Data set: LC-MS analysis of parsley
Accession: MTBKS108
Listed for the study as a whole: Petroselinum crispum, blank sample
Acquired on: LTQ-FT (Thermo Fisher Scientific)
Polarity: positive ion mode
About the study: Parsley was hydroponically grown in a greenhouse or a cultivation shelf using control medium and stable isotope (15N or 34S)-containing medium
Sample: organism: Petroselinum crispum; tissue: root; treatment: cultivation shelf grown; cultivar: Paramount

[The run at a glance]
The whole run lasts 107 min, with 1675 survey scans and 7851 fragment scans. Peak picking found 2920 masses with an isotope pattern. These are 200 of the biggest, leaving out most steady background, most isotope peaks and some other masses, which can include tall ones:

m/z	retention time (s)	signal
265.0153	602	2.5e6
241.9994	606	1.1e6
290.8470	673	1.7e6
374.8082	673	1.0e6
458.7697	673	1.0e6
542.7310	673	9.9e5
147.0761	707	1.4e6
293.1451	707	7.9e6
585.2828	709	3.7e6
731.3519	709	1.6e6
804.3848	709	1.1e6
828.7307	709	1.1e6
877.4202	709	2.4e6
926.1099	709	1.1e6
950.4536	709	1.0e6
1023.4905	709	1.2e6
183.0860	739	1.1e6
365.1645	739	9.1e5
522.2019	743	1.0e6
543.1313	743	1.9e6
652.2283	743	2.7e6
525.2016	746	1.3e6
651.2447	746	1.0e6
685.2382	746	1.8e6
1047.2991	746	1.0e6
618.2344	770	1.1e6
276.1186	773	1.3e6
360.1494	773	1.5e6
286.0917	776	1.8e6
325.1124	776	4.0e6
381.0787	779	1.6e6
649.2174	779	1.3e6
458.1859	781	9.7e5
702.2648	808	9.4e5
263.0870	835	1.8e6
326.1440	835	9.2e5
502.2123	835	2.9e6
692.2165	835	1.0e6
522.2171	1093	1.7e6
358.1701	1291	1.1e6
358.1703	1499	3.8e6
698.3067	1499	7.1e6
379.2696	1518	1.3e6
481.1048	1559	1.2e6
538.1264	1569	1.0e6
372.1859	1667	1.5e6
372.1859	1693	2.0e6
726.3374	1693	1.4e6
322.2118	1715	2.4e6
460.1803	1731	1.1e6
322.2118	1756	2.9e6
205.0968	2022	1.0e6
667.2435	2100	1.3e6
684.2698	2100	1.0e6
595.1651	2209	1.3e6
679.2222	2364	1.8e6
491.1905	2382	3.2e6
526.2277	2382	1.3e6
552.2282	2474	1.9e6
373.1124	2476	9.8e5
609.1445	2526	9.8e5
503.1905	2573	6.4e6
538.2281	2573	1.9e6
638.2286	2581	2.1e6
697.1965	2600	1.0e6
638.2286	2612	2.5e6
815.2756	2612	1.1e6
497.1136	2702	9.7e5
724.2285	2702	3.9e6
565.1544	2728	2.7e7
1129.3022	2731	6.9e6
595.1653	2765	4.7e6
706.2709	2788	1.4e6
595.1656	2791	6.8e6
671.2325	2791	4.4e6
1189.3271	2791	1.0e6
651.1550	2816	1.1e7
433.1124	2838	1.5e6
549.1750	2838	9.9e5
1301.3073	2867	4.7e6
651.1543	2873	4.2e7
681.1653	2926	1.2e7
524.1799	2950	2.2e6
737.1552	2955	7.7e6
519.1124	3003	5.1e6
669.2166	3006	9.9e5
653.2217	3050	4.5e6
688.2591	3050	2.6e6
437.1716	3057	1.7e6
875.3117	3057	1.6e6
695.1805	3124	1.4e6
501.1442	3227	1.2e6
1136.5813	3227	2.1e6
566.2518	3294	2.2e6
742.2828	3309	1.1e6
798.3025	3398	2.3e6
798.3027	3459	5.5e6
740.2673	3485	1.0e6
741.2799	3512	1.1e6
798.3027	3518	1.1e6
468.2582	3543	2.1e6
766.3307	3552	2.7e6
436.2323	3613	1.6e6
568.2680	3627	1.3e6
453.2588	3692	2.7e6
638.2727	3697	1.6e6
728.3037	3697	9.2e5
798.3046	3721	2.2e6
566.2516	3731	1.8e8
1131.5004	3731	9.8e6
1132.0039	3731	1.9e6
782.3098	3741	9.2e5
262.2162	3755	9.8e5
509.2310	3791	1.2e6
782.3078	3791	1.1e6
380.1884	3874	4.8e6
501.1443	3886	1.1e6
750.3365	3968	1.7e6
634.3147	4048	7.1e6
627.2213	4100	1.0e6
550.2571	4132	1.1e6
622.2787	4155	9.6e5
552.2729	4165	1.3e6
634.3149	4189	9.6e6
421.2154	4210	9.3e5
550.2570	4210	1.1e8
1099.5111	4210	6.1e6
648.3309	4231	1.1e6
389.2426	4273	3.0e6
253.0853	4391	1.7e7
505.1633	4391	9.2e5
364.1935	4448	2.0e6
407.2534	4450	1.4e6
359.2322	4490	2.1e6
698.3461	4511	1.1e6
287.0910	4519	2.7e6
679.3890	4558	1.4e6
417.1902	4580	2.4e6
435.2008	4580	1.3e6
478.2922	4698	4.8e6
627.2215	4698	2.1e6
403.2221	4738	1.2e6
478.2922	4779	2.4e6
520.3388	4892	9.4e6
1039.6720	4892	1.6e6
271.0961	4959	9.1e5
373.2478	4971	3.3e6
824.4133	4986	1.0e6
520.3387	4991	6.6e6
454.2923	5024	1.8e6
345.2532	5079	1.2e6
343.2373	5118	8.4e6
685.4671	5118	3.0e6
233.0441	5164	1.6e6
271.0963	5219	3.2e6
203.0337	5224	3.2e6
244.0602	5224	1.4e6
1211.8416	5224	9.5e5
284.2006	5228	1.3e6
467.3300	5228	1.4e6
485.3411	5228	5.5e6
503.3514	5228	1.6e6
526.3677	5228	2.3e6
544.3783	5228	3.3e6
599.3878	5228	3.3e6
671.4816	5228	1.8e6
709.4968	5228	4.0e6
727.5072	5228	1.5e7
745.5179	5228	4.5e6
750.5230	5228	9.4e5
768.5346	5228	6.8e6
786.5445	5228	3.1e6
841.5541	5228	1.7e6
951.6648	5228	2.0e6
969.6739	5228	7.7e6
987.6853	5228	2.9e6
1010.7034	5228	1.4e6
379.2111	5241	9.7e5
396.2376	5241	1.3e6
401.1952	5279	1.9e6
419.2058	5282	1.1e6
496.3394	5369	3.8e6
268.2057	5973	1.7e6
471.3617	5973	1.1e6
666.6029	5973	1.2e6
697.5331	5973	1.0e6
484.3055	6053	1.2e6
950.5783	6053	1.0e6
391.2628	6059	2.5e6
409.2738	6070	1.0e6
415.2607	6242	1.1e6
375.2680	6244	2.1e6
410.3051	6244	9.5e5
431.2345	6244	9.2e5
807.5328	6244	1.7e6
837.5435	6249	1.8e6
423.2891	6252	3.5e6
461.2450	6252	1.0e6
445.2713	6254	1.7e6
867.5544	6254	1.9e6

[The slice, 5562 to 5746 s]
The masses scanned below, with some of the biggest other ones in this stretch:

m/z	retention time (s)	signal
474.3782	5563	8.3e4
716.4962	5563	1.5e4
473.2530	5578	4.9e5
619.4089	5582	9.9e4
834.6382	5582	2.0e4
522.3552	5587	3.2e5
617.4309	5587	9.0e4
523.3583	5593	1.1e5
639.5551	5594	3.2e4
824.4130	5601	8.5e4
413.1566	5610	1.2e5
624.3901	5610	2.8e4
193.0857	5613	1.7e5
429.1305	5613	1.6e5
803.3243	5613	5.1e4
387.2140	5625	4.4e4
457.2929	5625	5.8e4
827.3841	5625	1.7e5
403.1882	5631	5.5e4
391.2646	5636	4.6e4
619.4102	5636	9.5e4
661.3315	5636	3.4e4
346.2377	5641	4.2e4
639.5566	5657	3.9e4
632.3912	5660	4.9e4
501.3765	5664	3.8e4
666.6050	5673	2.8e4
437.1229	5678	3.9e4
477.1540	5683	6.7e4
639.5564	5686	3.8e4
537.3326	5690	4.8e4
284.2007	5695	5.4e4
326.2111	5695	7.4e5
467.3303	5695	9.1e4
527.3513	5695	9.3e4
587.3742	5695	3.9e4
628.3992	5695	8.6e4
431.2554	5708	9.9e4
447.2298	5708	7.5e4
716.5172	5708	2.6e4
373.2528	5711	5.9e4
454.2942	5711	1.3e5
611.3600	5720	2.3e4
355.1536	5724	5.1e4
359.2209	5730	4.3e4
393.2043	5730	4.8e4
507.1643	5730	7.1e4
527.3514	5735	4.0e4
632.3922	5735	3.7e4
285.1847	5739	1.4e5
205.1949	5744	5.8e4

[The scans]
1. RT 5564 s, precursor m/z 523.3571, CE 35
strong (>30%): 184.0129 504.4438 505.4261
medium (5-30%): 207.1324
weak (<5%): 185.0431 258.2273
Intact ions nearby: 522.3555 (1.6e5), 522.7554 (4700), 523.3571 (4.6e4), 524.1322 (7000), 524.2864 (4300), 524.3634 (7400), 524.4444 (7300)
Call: Ion formula probably C26H53NO7P+. The selected precursor is its M+1 isotope peak.

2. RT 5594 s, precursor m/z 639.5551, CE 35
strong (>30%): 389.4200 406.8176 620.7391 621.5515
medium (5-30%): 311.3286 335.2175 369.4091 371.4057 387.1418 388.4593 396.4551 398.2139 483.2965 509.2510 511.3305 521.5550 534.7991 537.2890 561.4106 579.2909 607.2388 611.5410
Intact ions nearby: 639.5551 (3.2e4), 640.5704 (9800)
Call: Ion formula probably C39H75O6+. Some main peaks are unassigned, so the spectrum may be mixed.

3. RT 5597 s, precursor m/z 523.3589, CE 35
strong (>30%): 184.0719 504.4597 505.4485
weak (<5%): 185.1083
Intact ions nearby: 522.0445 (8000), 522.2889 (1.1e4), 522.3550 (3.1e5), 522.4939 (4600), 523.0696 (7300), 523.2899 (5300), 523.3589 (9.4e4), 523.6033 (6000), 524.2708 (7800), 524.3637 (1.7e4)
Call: Ion formula probably C26H53NO7P+. The selected precursor is its M+1 isotope peak.

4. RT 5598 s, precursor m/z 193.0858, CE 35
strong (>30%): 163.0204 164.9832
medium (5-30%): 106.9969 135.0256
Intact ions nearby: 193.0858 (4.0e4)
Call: Ion formula probably C11H13O3+. This scan alone may not settle the call. Some main peaks are unassigned, so the spectrum may be mixed.

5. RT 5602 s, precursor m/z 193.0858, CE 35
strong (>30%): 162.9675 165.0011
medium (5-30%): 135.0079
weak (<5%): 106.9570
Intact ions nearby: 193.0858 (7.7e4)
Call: Ion formula probably C11H13O3+. Some main peaks are unassigned, so the spectrum may be mixed.

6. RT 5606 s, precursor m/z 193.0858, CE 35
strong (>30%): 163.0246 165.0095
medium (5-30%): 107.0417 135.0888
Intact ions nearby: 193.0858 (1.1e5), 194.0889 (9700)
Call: Ion formula probably C11H13O3+. This scan alone may not settle the call. Some main peaks are unassigned, so the spectrum may be mixed.

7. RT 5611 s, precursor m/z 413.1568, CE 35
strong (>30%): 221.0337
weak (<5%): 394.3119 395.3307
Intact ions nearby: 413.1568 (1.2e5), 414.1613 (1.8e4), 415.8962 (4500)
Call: The ion is C21H26NaO7+. This scan alone may not settle the call. Some main peaks are unassigned, so the spectrum may be mixed.

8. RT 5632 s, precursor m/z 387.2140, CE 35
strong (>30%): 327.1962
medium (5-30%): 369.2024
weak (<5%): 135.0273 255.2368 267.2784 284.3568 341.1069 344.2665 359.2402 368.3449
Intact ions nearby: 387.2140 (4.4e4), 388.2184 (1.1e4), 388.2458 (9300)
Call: Ion formula probably C21H32NaO5+. (p = 0.73).
Fragment ions:
327.1962 C21H27O3+
369.2024 C21H30NaO4+ (loss of H2O)

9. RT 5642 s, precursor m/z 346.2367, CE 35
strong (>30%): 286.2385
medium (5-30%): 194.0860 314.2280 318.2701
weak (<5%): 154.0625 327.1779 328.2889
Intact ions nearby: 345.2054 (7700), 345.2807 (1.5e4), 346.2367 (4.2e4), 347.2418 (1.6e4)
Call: Tentative formulas, best first: C21H32NO3+, score 0.46.

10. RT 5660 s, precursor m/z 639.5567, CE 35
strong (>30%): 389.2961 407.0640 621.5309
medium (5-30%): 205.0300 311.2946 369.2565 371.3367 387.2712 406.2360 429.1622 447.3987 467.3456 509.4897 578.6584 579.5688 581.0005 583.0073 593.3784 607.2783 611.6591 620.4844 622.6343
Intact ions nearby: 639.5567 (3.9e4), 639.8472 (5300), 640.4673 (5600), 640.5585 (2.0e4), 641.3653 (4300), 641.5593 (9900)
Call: Ion formula probably C39H75O6+. This scan alone may not settle the call. Some main peaks are unassigned, so the spectrum may be mixed.

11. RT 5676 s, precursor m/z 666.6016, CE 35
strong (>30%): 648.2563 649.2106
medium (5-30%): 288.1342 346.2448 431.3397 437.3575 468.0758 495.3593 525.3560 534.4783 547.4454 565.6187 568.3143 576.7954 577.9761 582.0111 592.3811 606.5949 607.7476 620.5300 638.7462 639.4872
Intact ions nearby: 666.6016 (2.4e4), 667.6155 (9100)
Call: Ion formula probably C41H80NO5+. This scan alone may not settle the call. Some main peaks are unassigned, so the spectrum may be mixed.

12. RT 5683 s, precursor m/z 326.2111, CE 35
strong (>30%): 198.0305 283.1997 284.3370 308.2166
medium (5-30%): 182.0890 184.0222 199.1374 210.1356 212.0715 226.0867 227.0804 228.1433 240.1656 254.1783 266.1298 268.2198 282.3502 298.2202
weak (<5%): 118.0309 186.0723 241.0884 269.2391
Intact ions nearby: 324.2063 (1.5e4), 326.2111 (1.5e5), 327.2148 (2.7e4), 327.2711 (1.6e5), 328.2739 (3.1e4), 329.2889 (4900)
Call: Ion formula probably C21H28NO2+. This scan alone may not settle the call. Some main peaks are unassigned, so the spectrum may be mixed.

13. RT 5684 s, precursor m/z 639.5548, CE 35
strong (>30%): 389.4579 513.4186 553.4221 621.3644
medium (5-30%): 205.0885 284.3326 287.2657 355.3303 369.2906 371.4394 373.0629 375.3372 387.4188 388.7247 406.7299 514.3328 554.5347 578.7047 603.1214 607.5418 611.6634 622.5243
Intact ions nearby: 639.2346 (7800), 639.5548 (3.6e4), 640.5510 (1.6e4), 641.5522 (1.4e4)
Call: Ion formula probably C39H75O6+. This scan alone may not settle the call. Some main peaks are unassigned, so the spectrum may be mixed.

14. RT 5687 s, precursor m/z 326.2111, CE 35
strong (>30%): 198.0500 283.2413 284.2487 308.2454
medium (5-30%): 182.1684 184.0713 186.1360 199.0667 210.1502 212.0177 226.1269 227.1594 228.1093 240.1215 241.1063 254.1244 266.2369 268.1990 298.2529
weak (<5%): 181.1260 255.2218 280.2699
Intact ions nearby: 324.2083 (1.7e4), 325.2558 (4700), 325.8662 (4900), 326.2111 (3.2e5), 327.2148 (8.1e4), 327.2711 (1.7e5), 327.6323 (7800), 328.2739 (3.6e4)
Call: Ion formula probably C21H28NO2+. This scan alone may not settle the call. Some main peaks are unassigned, so the spectrum may be mixed.

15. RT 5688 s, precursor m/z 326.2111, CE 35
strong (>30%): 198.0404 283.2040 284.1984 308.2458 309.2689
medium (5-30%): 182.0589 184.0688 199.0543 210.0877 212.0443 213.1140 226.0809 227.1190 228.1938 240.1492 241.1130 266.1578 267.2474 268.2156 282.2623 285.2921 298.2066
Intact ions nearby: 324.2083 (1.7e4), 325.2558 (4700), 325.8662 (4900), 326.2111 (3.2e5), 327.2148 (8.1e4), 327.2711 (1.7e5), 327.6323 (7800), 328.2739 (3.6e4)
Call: Ion formula probably C21H28NO2+. This scan alone may not settle the call. Some main peaks are unassigned, so the spectrum may be mixed.

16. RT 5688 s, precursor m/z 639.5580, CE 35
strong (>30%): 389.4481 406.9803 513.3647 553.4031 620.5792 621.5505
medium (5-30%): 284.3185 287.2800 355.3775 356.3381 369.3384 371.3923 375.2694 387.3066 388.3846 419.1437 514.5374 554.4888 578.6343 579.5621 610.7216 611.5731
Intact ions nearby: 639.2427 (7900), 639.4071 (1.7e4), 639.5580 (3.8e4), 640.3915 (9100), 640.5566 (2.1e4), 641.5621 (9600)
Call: Ion formula probably C39H75O6+. This scan alone may not settle the call. Some main peaks are unassigned, so the spectrum may be mixed.

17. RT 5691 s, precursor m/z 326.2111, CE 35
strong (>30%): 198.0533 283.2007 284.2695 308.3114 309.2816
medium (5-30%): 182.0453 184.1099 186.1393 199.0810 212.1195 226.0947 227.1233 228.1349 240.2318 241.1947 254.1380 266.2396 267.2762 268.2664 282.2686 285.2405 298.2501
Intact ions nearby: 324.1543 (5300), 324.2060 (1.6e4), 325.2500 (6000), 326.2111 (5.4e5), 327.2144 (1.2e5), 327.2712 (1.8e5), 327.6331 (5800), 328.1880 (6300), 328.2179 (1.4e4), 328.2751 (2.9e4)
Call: Ion formula probably C21H28NO2+. Some main peaks are unassigned, so the spectrum may be mixed.

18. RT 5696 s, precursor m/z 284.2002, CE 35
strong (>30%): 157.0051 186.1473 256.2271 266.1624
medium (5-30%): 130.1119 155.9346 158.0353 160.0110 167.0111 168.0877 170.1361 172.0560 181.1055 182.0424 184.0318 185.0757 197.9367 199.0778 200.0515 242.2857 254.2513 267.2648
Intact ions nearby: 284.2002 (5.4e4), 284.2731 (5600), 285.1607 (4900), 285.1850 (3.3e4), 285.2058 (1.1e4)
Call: Ion formula probably C19H26NO+. This scan alone may not settle the call. Some main peaks are unassigned, so the spectrum may be mixed.

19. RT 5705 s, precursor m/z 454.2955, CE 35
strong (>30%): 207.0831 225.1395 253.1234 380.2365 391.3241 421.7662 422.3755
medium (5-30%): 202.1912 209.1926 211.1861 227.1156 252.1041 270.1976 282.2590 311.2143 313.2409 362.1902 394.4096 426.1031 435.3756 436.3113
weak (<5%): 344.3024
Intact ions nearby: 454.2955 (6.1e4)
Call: Ion formula probably C28H40NO4+. Some main peaks are unassigned, so the spectrum may be mixed.

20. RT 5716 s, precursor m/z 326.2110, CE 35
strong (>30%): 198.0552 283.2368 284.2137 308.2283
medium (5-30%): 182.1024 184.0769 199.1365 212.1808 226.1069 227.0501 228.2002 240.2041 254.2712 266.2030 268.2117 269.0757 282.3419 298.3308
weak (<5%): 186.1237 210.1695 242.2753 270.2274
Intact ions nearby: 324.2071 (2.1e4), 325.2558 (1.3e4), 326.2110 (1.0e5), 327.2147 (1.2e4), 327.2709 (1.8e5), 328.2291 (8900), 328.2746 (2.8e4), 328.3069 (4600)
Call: Ion formula probably C21H28NO2+. Some main peaks are unassigned, so the spectrum may be mixed.

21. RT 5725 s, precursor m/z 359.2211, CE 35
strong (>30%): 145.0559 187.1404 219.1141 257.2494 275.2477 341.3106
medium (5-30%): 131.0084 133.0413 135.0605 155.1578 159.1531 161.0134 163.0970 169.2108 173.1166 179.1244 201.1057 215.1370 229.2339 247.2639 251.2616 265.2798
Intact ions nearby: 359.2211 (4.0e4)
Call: Ion formula probably C22H31O4+. This scan alone may not settle the call. Some main peaks are unassigned, so the spectrum may be mixed.

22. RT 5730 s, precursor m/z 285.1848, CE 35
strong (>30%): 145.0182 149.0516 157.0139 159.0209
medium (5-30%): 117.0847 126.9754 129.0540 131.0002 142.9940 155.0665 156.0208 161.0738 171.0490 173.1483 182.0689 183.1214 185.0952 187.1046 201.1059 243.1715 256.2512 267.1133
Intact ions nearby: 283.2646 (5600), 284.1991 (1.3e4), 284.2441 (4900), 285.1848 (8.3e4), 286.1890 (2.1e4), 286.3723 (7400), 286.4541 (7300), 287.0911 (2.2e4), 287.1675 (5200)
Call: Ion formula probably C19H25O2+. This scan alone may not settle the call. Some main peaks are unassigned, so the spectrum may be mixed.

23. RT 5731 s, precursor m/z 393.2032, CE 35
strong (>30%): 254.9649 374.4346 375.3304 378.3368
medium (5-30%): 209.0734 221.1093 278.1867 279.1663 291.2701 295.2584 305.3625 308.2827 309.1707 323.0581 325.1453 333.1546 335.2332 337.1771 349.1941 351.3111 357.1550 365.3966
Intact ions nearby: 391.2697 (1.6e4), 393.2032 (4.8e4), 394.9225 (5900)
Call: Ion formula probably C23H30NaO4+. This ion alone may not settle the call. Some main peaks are unassigned, so the spectrum may be mixed.

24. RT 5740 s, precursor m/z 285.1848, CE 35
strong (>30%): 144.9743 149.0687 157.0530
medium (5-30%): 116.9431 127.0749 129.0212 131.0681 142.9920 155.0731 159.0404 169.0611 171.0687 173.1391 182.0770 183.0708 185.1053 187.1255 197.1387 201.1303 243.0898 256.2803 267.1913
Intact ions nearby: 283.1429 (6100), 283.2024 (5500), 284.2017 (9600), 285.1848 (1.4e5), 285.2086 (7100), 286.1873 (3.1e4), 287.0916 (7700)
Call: No confident match or formula.

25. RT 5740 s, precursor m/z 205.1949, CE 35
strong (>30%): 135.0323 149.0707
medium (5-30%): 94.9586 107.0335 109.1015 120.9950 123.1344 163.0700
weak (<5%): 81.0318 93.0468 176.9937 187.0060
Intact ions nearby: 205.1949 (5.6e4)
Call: Low-mass fragments fit 109.1015 C8H13+.

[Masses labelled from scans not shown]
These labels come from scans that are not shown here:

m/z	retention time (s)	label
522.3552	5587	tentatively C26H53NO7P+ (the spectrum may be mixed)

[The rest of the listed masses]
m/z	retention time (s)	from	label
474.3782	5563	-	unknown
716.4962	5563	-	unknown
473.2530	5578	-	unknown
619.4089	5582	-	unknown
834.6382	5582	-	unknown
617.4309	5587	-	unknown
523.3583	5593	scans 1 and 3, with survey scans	probably an isotope peak of 522.3552
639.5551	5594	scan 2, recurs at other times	tentatively C39H75O6+ (the spectrum may be mixed) (perhaps background, or a peak's tail)
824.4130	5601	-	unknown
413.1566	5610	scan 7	probably C21H26NaO7+ (the spectrum may be mixed), which with 429.1305 and 803.3243 fits [M+Na]+ of C21H26O7
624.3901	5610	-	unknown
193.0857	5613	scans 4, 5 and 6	tentatively C11H13O3+ (the spectrum may be mixed)
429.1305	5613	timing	probably [M+K]+ of the molecule that gives 413.1566 (C21H26O7)
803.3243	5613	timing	probably [2M+Na]+ of the molecule that gives 413.1566 (C21H26O7)
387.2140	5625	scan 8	tentatively C21H32NaO5+
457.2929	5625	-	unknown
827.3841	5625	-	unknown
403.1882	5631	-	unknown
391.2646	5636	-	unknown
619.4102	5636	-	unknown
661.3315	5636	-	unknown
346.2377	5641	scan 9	unknown
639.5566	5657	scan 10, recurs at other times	tentatively C39H75O6+ (the spectrum may be mixed) (perhaps background, or a peak's tail)
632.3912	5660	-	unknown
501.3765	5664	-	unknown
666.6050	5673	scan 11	tentatively C41H80NO5+ (the spectrum may be mixed)
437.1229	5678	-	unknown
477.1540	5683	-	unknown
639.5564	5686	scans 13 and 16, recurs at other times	tentatively C39H75O6+ (the spectrum may be mixed) (perhaps background, or a peak's tail)
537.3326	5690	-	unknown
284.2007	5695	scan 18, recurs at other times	tentatively C19H26NO+ (the spectrum may be mixed) (perhaps background, or a peak's tail)
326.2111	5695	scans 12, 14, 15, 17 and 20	tentatively C21H28NO2+ (the spectrum may be mixed)
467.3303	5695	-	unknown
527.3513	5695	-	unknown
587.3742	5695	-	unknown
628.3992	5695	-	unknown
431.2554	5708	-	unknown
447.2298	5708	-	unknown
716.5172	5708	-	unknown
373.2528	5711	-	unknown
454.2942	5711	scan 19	tentatively C28H40NO4+ (the spectrum may be mixed)
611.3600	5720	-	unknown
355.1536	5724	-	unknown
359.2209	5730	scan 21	tentatively C22H31O4+ (the spectrum may be mixed)
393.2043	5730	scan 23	tentatively C23H30NaO4+ (the spectrum may be mixed)
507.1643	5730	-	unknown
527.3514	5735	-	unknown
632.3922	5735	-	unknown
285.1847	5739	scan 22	tentatively C19H25O2+ (the spectrum may be mixed)
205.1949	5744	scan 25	unknown

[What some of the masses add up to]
- At 5610 s, 3 masses probably come from one molecule, C21H26O7: 413.1566 [M+Na]+, 429.1305 [M+K]+ and 803.3243 [2M+Na]+.